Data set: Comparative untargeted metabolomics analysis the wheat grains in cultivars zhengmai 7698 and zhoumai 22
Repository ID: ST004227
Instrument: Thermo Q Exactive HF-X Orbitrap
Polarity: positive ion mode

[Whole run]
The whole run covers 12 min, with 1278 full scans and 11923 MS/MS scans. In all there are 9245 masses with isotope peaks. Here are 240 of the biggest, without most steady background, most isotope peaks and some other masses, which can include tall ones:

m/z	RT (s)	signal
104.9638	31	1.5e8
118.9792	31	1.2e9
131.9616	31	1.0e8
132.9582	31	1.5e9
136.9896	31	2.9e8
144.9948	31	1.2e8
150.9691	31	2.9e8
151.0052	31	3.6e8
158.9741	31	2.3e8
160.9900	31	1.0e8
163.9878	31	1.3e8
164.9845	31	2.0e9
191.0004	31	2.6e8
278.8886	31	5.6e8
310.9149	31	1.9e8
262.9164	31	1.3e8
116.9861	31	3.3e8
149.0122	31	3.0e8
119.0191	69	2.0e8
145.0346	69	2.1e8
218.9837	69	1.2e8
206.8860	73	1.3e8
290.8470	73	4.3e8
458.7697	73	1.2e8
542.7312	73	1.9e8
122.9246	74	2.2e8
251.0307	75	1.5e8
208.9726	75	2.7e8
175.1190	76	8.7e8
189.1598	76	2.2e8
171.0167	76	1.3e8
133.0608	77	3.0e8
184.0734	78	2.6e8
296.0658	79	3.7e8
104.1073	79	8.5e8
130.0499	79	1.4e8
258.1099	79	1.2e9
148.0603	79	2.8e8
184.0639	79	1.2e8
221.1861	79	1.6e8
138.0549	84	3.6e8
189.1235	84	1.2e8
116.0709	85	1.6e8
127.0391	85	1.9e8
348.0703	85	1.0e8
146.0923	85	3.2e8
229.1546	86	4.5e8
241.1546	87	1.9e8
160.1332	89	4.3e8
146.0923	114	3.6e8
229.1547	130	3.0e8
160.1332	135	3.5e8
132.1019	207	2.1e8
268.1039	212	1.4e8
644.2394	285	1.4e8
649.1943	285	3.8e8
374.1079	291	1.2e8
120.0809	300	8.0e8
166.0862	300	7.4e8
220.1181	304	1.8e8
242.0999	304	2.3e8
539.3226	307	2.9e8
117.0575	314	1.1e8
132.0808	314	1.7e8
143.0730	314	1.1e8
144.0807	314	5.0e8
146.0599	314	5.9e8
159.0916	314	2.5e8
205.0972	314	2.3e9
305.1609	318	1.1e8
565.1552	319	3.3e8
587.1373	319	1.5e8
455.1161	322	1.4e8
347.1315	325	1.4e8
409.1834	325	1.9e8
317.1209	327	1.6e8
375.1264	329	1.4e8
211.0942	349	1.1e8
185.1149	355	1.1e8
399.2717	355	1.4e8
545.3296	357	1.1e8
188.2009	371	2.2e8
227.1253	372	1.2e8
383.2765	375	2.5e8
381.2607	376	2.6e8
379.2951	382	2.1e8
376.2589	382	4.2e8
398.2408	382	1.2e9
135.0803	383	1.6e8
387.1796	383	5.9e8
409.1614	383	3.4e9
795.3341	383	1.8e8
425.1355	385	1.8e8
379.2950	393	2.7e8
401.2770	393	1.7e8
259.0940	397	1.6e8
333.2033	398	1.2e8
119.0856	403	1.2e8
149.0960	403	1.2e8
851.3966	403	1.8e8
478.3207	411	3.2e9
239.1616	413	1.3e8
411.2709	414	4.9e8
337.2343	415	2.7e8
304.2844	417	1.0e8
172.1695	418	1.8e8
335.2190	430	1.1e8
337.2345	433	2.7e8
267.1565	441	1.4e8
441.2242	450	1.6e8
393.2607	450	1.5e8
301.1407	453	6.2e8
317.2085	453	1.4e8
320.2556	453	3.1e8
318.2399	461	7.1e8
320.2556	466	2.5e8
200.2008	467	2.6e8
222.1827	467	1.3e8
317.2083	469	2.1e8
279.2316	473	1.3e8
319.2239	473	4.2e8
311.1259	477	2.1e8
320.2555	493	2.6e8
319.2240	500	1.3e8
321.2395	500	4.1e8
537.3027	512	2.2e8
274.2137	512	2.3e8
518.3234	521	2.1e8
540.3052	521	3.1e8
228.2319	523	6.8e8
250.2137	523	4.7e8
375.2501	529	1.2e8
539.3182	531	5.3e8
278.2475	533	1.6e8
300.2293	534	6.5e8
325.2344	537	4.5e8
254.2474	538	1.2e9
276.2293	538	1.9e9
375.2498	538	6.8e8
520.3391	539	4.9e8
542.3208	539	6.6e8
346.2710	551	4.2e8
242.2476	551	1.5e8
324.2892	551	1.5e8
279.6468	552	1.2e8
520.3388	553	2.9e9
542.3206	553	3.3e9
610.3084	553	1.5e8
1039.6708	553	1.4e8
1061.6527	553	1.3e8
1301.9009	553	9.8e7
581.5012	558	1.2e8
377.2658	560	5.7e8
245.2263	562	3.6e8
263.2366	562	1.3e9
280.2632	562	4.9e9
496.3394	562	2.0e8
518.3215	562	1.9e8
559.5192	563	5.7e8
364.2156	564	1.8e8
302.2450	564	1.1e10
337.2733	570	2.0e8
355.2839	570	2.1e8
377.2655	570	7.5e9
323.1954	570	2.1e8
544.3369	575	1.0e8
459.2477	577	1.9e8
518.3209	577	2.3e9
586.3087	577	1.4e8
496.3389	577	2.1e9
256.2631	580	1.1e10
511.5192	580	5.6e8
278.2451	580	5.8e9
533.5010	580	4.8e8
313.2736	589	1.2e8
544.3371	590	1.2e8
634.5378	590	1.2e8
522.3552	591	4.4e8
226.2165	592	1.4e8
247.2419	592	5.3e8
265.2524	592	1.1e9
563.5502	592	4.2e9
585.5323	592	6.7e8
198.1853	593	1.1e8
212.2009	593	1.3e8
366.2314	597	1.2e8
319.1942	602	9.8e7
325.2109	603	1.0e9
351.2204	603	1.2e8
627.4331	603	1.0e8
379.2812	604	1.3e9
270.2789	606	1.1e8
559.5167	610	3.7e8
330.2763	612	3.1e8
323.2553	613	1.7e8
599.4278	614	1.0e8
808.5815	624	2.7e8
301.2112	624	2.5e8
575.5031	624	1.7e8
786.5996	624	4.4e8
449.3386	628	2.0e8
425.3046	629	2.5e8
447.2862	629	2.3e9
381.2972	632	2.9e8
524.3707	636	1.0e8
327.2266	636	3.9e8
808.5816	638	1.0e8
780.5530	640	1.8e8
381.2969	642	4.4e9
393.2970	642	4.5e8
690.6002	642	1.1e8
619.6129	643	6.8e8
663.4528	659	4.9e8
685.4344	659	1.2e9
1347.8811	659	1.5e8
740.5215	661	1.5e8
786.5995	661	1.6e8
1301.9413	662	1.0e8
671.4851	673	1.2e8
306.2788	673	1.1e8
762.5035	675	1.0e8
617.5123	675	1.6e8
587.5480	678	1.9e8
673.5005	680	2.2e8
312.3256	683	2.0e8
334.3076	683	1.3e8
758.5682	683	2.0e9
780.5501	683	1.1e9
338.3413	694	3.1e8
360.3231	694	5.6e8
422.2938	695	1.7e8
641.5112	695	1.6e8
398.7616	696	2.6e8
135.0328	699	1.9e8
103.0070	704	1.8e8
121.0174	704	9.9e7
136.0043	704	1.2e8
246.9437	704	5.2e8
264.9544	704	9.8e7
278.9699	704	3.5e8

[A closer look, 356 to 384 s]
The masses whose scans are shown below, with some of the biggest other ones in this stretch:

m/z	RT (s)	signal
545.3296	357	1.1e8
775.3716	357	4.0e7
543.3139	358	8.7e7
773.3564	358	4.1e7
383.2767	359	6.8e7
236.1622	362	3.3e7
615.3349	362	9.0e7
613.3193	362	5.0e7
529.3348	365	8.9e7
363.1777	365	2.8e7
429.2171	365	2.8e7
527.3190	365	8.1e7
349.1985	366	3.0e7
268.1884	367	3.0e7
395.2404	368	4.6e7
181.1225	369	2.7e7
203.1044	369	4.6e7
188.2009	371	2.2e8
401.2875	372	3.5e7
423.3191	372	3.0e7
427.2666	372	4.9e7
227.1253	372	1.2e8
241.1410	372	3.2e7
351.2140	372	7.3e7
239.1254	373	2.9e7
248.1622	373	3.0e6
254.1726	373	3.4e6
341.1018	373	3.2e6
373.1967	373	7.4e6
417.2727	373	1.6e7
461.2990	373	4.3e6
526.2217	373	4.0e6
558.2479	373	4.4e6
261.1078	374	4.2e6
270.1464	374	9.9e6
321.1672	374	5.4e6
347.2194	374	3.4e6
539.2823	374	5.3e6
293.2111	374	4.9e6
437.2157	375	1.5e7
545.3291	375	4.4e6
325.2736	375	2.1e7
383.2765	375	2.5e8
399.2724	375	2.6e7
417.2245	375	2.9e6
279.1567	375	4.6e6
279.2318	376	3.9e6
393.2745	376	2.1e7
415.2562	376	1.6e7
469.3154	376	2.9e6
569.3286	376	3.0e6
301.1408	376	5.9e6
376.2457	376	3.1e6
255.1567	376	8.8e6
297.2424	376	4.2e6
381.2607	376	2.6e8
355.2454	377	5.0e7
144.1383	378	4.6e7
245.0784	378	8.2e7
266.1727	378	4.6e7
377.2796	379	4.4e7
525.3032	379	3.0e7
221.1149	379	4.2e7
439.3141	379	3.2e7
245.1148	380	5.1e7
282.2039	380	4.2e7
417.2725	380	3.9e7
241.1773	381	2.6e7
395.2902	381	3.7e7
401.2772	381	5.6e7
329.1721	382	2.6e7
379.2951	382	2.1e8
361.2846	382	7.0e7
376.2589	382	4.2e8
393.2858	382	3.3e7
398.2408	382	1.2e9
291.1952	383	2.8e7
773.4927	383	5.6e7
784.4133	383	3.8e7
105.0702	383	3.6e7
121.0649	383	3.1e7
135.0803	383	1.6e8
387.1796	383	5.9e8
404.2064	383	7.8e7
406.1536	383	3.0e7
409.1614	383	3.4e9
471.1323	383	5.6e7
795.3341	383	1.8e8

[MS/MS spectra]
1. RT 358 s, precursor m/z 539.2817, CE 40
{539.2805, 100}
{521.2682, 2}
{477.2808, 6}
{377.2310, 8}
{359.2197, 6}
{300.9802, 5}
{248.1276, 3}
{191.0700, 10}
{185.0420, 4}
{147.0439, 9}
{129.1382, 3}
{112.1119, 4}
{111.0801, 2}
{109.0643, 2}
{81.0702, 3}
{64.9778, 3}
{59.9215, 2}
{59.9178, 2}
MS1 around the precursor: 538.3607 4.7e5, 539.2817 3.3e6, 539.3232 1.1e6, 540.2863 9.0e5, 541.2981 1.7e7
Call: Mass differences fit C6H10O5 to 377.2310, C6H12O6 to 359.2197. By mass alone: 112.1119 C7H14N+, 81.0702 C6H9+.

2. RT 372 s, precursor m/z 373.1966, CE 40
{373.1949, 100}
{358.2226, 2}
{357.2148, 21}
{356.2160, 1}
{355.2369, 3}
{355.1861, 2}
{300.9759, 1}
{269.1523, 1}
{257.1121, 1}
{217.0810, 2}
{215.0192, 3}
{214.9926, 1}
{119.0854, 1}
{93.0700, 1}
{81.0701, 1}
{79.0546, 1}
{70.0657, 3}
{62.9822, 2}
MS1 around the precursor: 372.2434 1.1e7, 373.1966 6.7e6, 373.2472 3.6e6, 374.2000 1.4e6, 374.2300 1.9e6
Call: By mass alone: 93.0700 C7H9+, 70.0657 C4H8N+.

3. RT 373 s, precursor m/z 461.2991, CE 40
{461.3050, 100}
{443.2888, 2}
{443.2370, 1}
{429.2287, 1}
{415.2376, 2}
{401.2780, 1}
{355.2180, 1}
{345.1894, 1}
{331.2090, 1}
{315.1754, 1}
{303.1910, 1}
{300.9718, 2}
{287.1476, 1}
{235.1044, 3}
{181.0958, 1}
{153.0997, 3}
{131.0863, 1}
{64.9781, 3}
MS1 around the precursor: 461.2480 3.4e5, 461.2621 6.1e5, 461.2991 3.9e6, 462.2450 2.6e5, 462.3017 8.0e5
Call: Mass differences fit H2O to 443.2888, C2H4O2 to 401.2780. By mass alone: 131.0863 C10H11+.

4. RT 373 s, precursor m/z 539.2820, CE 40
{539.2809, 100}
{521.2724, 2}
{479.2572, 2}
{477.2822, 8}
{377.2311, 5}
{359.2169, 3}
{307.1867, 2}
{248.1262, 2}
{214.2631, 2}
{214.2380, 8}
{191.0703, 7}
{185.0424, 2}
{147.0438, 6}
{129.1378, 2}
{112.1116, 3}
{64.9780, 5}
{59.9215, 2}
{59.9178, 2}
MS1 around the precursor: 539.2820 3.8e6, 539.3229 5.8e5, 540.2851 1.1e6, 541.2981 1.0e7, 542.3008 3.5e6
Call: Mass differences fit H2O to 521.2724, C6H10O5 to 377.2311. By mass alone: 112.1116 C7H14N+.

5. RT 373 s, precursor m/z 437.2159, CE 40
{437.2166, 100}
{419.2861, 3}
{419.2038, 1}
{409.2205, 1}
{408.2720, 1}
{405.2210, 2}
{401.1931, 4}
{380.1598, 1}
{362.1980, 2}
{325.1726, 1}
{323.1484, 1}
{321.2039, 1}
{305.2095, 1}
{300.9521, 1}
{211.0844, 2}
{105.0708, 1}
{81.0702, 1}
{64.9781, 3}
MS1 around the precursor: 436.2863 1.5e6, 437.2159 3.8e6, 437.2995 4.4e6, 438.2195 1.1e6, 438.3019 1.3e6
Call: By mass alone: 105.0708 C8H9+, 81.0702 C6H9+. The spectrum may be mixed.

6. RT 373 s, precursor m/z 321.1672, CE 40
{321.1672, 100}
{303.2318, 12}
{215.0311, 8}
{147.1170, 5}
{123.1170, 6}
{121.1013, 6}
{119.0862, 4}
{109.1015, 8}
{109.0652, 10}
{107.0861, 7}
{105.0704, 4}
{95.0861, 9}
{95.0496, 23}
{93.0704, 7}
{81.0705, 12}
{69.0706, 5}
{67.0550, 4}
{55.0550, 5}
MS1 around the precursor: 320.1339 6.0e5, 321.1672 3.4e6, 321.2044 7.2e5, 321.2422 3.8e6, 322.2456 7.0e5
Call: Ion C16H26NaO5+, likely [M+Na]+ of C16H26O5; structure open.
Peaks:
321.1672: C16H26NaO5+ (precursor)
147.1170: C11H15+
123.1170: C9H15+
121.1013: C9H13+
119.0862: C9H11+
109.1015: C8H13+
109.0652: C7H9O+
107.0861: C8H11+
105.0704: C8H9+
95.0861: C7H11+
95.0496: C6H7O+
93.0704: C7H9+
81.0705: C6H9+
69.0706: C5H9+
67.0550: C5H7+
55.0550: C4H7+

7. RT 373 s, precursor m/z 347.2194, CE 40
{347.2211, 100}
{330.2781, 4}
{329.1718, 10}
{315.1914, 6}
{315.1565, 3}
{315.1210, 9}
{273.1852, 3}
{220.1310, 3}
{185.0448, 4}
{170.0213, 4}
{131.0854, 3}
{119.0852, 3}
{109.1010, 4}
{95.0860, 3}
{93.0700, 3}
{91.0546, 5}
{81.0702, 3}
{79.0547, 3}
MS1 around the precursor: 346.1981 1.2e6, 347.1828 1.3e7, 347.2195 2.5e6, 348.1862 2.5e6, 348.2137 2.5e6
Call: The ion is C19H32NaO4+. Another ion of the same compound would help confirm this. The spectrum may be mixed.

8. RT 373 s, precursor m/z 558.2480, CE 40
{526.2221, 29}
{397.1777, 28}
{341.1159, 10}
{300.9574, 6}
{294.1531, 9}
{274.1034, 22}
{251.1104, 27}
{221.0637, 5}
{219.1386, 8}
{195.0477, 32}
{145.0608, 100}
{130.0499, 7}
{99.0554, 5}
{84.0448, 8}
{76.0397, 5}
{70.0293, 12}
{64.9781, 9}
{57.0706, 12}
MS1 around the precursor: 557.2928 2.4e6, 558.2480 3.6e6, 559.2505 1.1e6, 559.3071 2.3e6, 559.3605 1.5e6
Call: Mass differences fit CH4O to 526.2221. By mass alone: 145.0608 C5H9N2O3+, 130.0499 C5H8NO3+, 84.0448 C4H6NO+, 70.0293 C3H4NO+, 57.0706 C4H9+.

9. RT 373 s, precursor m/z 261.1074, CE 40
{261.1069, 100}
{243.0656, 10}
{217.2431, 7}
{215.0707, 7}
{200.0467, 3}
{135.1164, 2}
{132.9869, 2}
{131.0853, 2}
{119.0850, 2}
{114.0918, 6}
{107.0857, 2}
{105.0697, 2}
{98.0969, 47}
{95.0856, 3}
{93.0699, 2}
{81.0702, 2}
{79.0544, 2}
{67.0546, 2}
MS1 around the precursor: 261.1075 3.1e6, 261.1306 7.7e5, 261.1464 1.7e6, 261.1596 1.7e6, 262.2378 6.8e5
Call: By mass alone: 114.0918 C6H12NO+, 105.0697 C8H9+, 98.0969 C6H12N+, 95.0856 C7H11+. The spectrum may be mixed.

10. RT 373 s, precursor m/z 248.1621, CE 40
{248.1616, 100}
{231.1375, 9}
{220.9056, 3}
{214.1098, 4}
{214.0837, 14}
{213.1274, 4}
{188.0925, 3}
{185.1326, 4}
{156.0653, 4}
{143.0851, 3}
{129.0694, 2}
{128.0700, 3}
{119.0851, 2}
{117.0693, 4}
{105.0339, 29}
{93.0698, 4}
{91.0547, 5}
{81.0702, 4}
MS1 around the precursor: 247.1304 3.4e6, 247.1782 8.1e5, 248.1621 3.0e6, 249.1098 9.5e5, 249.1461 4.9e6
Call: Best ion formula, uncertain: C13H23NNaO2+. Another ion of the same compound would help confirm this.
Peaks:
248.1616: C13H23NNaO2+ (precursor)
143.0851: C11H11+
129.0694: C10H9+
128.0700: C6H10NO2+
119.0851: C9H11+
117.0693: C9H9+
105.0339: C7H5O+
93.0698: C7H9+
91.0547: C7H7+
81.0702: C6H9+

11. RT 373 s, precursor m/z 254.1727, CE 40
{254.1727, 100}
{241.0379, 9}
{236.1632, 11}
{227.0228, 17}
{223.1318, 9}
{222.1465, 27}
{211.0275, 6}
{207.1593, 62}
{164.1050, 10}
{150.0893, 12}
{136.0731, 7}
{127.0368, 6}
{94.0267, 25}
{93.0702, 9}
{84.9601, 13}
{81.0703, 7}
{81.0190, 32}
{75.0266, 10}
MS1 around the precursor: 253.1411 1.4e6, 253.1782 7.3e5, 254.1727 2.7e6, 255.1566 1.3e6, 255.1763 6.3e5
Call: The ion is C12H25NNaO3+. Another ion of the same compound would help confirm this.
Peaks:
254.1727: C12H25NNaO3+ (precursor)
236.1632: C12H23NNaO2+
223.1318: C11H20NaO3+
222.1465: C11H21NNaO2+
164.1050: C8H15NNaO+
150.0893: C7H13NNaO+
136.0731: C6H11NNaO+
127.0368: C4H8NaO3+
94.0267: C3H5NNaO+
93.0702: C7H9+
81.0703: C6H9+

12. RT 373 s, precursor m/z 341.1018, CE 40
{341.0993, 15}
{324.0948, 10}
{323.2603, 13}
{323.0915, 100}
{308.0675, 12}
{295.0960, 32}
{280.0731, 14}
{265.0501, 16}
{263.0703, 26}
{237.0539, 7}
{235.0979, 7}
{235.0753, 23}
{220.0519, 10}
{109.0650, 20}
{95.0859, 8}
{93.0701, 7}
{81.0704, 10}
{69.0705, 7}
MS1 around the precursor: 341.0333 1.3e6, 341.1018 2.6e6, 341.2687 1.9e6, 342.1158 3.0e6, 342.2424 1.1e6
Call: Ion C19H17O6+, likely [M+H]+ of C19H16O6; structure open.
Peaks:
341.0993: C19H17O6+ (precursor)
323.0915: C19H15O5+
308.0675: C18H12O5+•
295.0960: C18H15O4+
280.0731: C17H12O4+•
265.0501: C16H9O4+
263.0703: C17H11O3+
235.0753: C16H11O2+
220.0519: C15H8O2+•
109.0650: C7H9O+
95.0859: C7H11+
93.0701: C7H9+
81.0704: C6H9+
69.0705: C5H9+

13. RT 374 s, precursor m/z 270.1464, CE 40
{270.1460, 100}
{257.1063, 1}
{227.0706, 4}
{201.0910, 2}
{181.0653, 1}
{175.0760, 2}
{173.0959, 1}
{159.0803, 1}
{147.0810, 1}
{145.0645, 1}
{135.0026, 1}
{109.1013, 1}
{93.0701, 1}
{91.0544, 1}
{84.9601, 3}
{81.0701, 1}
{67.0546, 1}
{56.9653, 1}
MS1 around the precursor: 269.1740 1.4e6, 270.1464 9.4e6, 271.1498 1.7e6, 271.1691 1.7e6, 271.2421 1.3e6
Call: By mass alone: 109.1013 C8H13+, 93.0701 C7H9+, 91.0544 C7H7+, 81.0701 C6H9+, 67.0546 C5H7+.

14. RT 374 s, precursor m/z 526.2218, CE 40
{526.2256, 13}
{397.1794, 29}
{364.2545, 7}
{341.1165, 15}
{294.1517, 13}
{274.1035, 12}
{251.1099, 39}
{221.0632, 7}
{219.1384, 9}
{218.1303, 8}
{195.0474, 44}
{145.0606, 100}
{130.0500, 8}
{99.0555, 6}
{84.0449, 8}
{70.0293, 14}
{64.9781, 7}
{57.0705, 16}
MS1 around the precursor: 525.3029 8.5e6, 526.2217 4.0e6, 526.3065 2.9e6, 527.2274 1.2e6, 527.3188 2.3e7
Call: Mass differences fit C5H7NO3 to 397.1794. By mass alone: 145.0606 C5H9N2O3+, 130.0500 C5H8NO3+, 99.0555 C4H7N2O+, 84.0449 C4H6NO+, 70.0293 C3H4NO+, 57.0705 C4H9+. Candidate ion formulas, none certain: C24H36N3O8S+, score 0.20.

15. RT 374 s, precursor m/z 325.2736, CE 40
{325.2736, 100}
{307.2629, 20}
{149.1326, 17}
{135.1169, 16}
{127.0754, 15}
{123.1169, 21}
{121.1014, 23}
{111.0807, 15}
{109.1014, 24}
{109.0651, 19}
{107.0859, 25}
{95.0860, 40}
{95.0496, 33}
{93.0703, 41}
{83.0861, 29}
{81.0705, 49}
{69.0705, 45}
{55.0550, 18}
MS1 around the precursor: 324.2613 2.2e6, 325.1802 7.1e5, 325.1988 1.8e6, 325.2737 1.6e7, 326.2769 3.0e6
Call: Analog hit: FA 20:3;O2 | [M+H]+ | delta -13.9793 | +H2 -O. Ion C20H37O3+, neutral C20H36O3. Likely change: a carbonyl reduced to CH2. Treat the relationship as a lead only.
Peaks:
325.2736: C20H37O3+ (precursor)
149.1326: C11H17+
135.1169: C10H15+
123.1169: C9H15+
121.1014: C9H13+
111.0807: C7H11O+
109.1014: C8H13+
109.0651: C7H9O+
107.0859: C8H11+
95.0860: C7H11+
95.0496: C6H7O+
93.0703: C7H9+
83.0861: C6H11+
81.0705: C6H9+
69.0705: C5H9+
55.0550: C4H7+

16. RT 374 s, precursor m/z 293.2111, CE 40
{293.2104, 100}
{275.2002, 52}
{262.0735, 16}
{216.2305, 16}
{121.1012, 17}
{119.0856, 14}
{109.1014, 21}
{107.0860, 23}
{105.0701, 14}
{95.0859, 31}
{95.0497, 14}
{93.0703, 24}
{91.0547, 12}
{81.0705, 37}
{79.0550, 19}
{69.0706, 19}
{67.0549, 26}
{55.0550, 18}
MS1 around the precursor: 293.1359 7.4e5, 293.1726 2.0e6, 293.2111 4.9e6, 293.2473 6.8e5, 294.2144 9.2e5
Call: The ion is C18H29O3+.
Peaks:
293.2104: C18H29O3+ (precursor)
275.2002: C18H27O2+
121.1012: C9H13+
119.0856: C9H11+
109.1014: C8H13+
107.0860: C8H11+
105.0701: C8H9+
95.0859: C7H11+
95.0497: C6H7O+
93.0703: C7H9+
91.0547: C7H7+
81.0705: C6H9+
79.0550: C6H7+
69.0706: C5H9+
67.0549: C5H7+
55.0550: C4H7+

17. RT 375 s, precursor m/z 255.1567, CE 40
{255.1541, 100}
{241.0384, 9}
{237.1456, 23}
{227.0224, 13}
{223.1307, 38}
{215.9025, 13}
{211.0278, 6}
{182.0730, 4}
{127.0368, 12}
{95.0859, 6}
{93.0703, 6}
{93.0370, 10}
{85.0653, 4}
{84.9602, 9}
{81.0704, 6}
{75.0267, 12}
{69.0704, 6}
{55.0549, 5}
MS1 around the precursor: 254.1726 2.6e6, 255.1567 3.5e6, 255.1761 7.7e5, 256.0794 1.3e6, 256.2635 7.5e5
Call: Mass differences fit CH4O to 223.1307. By mass alone: 85.0653 C5H9O+, 69.0704 C5H9+, 55.0549 C4H7+.

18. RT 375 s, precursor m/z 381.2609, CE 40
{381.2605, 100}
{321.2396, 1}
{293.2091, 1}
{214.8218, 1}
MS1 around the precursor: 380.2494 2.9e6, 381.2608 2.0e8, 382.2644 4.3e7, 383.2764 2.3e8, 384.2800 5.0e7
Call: Best ion formula, uncertain: C20H38NaO5+.
Peaks:
381.2605: C20H38NaO5+ (precursor)
321.2396: C18H34NaO3+
293.2091: C16H30NaO3+

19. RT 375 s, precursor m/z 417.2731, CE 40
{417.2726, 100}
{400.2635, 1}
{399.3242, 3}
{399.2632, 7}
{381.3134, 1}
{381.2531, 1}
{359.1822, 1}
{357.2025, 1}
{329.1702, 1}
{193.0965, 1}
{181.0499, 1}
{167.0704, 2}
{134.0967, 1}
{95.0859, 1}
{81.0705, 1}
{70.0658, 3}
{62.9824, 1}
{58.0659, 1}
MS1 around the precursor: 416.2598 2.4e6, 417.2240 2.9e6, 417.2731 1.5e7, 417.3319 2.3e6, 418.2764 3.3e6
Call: Ion C22H38N2NaO4+, likely [M+Na]+ of C22H38N2O4; structure open. Another ion of the same compound would help confirm this.
Peaks:
417.2726: C22H38N2NaO4+ (precursor)
399.2632: C22H36N2NaO3+
181.0499: C9H9O4+
167.0704: C9H11O3+
134.0967: C9H12N+
95.0859: C7H11+
81.0705: C6H9+
70.0658: C4H8N+
58.0659: C3H8N+

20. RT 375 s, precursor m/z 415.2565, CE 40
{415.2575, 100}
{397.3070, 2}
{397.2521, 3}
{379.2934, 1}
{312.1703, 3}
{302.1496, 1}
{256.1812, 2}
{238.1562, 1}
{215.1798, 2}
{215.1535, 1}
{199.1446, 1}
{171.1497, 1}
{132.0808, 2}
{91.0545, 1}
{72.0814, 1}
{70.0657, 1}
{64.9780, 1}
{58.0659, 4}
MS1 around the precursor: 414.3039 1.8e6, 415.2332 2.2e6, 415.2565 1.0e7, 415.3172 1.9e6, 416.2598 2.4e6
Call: The ion is C22H36N2NaO4+. Another ion of the same compound would help confirm this.
Peaks:
415.2575: C22H36N2NaO4+ (precursor)
312.1703: C18H25NaO3+•
302.1496: C16H23NaO4+•
256.1812: C16H25NaO+•
238.1562: C15H21NNa+
215.1798: C16H23+
215.1535: C12H20N2Na+
199.1446: C10H19N2O2+
171.1497: C9H19N2O+
132.0808: C9H10N+
91.0545: C7H7+
72.0814: C4H10N+
70.0657: C4H8N+
58.0659: C3H8N+

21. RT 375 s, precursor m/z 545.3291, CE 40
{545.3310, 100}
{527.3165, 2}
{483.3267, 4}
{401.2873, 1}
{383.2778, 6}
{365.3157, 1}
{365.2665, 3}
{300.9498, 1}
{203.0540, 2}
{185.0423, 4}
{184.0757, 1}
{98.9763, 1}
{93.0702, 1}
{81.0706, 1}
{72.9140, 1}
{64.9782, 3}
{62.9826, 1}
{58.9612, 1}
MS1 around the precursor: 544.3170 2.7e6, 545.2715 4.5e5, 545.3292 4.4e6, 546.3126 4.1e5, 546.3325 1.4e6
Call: Best ion formula, uncertain: C26H50NaO10+. Another ion of the same compound would help confirm this.
Peaks:
545.3310: C26H50NaO10+ (precursor)
401.2873: C20H42NaO6+
383.2778: C20H40NaO5+
365.2665: C20H38NaO4+
203.0540: C6H12NaO6+
185.0423: C6H10NaO5+
93.0702: C7H9+
81.0706: C6H9+

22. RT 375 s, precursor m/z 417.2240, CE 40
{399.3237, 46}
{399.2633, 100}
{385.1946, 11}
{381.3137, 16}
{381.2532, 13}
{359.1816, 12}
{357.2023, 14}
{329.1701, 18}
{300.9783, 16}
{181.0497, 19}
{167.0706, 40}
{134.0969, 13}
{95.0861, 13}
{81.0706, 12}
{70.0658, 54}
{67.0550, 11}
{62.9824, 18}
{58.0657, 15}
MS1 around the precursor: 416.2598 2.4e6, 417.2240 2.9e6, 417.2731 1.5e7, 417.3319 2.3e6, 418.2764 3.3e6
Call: By mass alone: 134.0969 C9H12N+, 95.0861 C7H11+, 81.0706 C6H9+, 70.0658 C4H8N+, 67.0550 C5H7+, 58.0657 C3H8N+. The spectrum may be mixed.

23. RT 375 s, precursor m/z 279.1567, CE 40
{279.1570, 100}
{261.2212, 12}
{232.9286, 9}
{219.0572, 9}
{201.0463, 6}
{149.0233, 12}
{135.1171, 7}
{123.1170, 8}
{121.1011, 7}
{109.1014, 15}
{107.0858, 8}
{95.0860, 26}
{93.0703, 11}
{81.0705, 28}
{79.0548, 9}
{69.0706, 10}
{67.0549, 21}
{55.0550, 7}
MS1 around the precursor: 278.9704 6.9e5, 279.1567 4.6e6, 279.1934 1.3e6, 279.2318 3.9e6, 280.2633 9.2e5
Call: Best ion formula, uncertain: C14H24NaO4+. The spectrum may be mixed.
Peaks:
279.1570: C14H24NaO4+ (precursor)
135.1171: C10H15+
123.1170: C9H15+
121.1011: C9H13+
109.1014: C8H13+
107.0858: C8H11+
95.0860: C7H11+
93.0703: C7H9+
81.0705: C6H9+
79.0548: C6H7+
69.0706: C5H9+
67.0549: C5H7+
55.0550: C4H7+

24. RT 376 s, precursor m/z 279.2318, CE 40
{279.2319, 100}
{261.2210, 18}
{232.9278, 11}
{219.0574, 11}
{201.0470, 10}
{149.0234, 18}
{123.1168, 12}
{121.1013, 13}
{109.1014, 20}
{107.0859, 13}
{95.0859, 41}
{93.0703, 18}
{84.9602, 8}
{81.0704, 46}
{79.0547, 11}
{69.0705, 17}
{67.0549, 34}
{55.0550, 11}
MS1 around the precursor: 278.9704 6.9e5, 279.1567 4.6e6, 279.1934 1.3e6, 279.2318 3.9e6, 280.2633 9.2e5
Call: The ion is C18H31O2+. Class: Fatty Acyls.
Peaks:
279.2319: C18H31O2+ (precursor)
261.2210: C18H29O+
123.1168: C9H15+
121.1013: C9H13+
109.1014: C8H13+
107.0859: C8H11+
95.0859: C7H11+
93.0703: C7H9+
81.0704: C6H9+
79.0547: C6H7+
69.0705: C5H9+
67.0549: C5H7+
55.0550: C4H7+

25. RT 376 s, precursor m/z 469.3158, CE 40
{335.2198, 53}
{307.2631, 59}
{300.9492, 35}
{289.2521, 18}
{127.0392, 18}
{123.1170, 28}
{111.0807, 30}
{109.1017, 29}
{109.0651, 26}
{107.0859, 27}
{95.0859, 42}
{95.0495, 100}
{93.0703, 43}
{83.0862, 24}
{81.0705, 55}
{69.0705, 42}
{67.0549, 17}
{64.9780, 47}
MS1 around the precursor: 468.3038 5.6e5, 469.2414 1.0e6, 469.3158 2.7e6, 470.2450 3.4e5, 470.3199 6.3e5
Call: Level 4: C26H44O7 | [M+H]+.
Peaks:
307.2631: C20H35O2+
289.2521: C20H33O+
127.0392: C6H7O3+
123.1170: C9H15+
111.0807: C7H11O+
109.1017: C8H13+
109.0651: C7H9O+
107.0859: C8H11+
95.0859: C7H11+
95.0495: C6H7O+
93.0703: C7H9+
83.0862: C6H11+
81.0705: C6H9+
69.0705: C5H9+
67.0549: C5H7+

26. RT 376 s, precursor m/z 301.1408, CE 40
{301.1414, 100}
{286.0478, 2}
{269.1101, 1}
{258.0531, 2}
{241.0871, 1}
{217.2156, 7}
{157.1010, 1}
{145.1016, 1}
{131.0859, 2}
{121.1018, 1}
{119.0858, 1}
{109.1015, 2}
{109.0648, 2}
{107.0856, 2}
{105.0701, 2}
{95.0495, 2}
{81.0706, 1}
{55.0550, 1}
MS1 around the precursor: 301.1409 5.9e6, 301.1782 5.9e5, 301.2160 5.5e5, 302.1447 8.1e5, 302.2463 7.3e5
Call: Best ion formula, uncertain: C16H22NaO4+.
Peaks:
301.1414: C16H22NaO4+ (precursor)
157.1010: C12H13+
145.1016: C11H13+
131.0859: C10H11+
121.1018: C9H13+
119.0858: C9H11+
109.1015: C8H13+
109.0648: C7H9O+
107.0856: C8H11+
105.0701: C8H9+
95.0495: C6H7O+
81.0706: C6H9+
55.0550: C4H7+

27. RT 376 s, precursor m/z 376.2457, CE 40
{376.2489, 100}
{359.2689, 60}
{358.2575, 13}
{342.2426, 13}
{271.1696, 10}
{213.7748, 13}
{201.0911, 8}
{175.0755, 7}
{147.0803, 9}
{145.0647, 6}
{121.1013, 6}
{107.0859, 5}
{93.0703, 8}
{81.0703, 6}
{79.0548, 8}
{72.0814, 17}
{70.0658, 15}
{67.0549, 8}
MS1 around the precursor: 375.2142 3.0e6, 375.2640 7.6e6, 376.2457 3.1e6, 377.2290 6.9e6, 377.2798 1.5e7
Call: By mass alone: 121.1013 C9H13+, 107.0859 C8H11+, 93.0703 C7H9+, 81.0703 C6H9+, 79.0548 C6H7+, 72.0814 C4H10N+, 70.0658 C4H8N+, 67.0549 C5H7+.

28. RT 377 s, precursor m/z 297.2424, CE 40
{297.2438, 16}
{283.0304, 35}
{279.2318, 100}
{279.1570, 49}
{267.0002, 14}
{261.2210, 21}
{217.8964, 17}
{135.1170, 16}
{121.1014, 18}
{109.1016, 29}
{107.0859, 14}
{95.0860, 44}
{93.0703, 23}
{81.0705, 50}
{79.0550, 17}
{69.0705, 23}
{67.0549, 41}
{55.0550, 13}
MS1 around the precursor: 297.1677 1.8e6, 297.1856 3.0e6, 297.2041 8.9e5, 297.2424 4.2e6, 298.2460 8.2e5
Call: The ion is C18H33O3+.
Peaks:
297.2438: C18H33O3+ (precursor)
279.2318: C18H31O2+
261.2210: C18H29O+
135.1170: C10H15+
121.1014: C9H13+
109.1016: C8H13+
107.0859: C8H11+
95.0860: C7H11+
93.0703: C7H9+
81.0705: C6H9+
79.0550: C6H7+
69.0705: C5H9+
67.0549: C5H7+
55.0550: C4H7+

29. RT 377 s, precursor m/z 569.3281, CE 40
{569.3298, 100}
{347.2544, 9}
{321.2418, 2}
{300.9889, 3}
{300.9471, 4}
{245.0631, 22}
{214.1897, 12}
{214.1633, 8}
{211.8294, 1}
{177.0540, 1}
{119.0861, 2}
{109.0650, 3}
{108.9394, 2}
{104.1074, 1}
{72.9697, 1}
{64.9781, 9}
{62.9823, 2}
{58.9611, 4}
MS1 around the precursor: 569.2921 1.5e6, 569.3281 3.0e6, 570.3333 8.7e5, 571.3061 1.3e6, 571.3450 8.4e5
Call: By mass alone: 119.0861 C9H11+, 109.0650 C7H9O+, 104.1074 C5H14NO+.

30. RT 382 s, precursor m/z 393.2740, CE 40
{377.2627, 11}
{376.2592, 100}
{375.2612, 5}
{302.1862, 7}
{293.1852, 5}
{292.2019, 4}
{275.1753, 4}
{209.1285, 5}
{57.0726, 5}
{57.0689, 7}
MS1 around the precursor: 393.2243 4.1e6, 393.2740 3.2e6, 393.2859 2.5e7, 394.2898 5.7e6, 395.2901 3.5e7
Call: The ion is C22H37N2O4+. This scan alone may not settle the call. Some main peaks are unassigned, so the spectrum may be mixed. The spectrum may be mixed.

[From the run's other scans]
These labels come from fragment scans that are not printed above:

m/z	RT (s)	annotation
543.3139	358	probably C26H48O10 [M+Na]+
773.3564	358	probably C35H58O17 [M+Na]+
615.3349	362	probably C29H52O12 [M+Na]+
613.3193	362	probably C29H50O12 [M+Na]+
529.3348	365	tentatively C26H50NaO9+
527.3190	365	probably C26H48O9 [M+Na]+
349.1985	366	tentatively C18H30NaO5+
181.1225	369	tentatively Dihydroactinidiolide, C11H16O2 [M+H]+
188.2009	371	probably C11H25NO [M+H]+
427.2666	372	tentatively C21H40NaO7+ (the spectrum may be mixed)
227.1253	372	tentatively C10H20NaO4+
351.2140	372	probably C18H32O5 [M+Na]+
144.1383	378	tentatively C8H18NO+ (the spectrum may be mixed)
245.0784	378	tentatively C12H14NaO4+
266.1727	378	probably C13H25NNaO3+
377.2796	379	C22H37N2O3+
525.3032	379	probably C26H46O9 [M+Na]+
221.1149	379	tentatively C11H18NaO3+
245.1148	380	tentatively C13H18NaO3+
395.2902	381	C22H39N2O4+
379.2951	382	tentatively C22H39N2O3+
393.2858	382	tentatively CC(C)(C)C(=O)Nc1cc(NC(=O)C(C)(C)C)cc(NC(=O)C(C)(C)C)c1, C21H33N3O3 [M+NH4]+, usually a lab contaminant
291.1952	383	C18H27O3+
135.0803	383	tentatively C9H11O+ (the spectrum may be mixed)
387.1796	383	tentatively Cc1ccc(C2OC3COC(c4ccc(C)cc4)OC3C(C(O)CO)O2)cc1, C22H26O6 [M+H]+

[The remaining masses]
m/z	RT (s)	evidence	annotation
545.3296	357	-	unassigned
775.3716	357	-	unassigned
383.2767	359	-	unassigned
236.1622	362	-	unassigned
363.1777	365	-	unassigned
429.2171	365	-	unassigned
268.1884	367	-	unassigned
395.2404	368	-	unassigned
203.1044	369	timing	probably [M+Na]+ of the molecule that gives 181.1225 (tentatively Dihydroactinidiolide)
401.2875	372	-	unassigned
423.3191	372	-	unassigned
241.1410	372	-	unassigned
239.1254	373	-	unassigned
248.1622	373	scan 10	tentatively C13H23NNaO2+
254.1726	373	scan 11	probably C12H25NNaO3+
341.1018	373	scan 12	probably C19H16O6 [M+H]+
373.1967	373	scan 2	unassigned
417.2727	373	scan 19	probably C22H38N2O4 [M+Na]+
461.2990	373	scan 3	unassigned
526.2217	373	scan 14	unassigned
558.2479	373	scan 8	unassigned
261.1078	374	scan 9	unassigned
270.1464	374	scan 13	unassigned
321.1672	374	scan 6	probably C16H26O5 [M+Na]+
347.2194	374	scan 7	probably C19H32NaO4+ (the spectrum may be mixed)
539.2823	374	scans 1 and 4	unassigned
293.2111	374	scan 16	C18H29O3+
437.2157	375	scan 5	unassigned
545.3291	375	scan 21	tentatively C26H50NaO10+
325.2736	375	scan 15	probably C20H36O3 [M+H]+
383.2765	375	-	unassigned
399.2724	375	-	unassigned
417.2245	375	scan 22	unassigned
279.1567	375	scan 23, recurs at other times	tentatively C14H24NaO4+ (the spectrum may be mixed) (perhaps background, or a peak's tail)
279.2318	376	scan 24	C18H31O2+
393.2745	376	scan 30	probably C22H37N2O4+ (the spectrum may be mixed)
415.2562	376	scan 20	probably C22H36N2NaO4+
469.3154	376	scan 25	probably C26H44O7 [M+H]+
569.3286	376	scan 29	unassigned
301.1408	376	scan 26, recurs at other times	tentatively C16H22NaO4+ (perhaps background, or a peak's tail)
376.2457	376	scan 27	unassigned
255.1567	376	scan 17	unassigned
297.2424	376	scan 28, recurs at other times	C18H33O3+ (perhaps background, or a peak's tail)
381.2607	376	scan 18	tentatively C20H38NaO5+
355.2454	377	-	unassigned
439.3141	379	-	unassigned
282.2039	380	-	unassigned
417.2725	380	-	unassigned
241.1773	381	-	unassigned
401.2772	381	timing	probably [M+Na]+ of the molecule that gives 379.2951 (tentatively C22H38N2O3)
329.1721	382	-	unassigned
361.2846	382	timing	probably [M+H-H2O]+ of the molecule that gives 379.2951 (tentatively C22H38N2O3)
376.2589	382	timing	probably [M+H]+ of the molecule that gives 393.2858 (C21H33N3O3), usually a lab contaminant
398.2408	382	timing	probably [M+Na]+ of the molecule that gives 393.2858 (C21H33N3O3), usually a lab contaminant
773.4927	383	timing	probably [2M+Na]+ of the molecule that gives 393.2858 (C21H33N3O3), usually a lab contaminant
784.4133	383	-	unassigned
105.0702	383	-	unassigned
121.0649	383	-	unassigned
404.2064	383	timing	probably [M+NH4]+ of the molecule that gives 387.1796 (C22H26O6)
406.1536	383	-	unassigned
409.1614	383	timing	probably [M+Na]+ of the molecule that gives 387.1796 (C22H26O6)
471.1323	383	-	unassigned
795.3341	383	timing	probably [2M+Na]+ of the molecule that gives 387.1796 (C22H26O6)

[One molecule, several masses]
- At 369 s, 2 masses probably come from one molecule, tentatively Dihydroactinidiolide (C11H16O2): 181.1225 [M+H]+ and 203.1044 [M+Na]+.
- At 382 s, 3 masses probably come from one molecule, C22H38N2O3: 379.2951 [M+H]+, 401.2772 [M+Na]+ and 361.2846 [M+H-H2O]+.
- At 382 s, 4 masses probably come from one molecule, tentatively CC(C)(C)C(=O)Nc1cc(NC(=O)C(C)(C)C)cc(NC(=O)C(C)(C)C)c1 (C21H33N3O3), usually a lab contaminant: 393.2858 [M+NH4]+, 376.2589 [M+H]+, 398.2408 [M+Na]+ and 773.4927 [2M+Na]+.
- At 383 s, 4 masses probably come from one molecule, tentatively Cc1ccc(C2OC3COC(c4ccc(C)cc4)OC3C(C(O)CO)O2)cc1 (C22H26O6): 387.1796 [M+H]+, 409.1614 [M+Na]+, 404.2064 [M+NH4]+ and 795.3341 [2M+Na]+.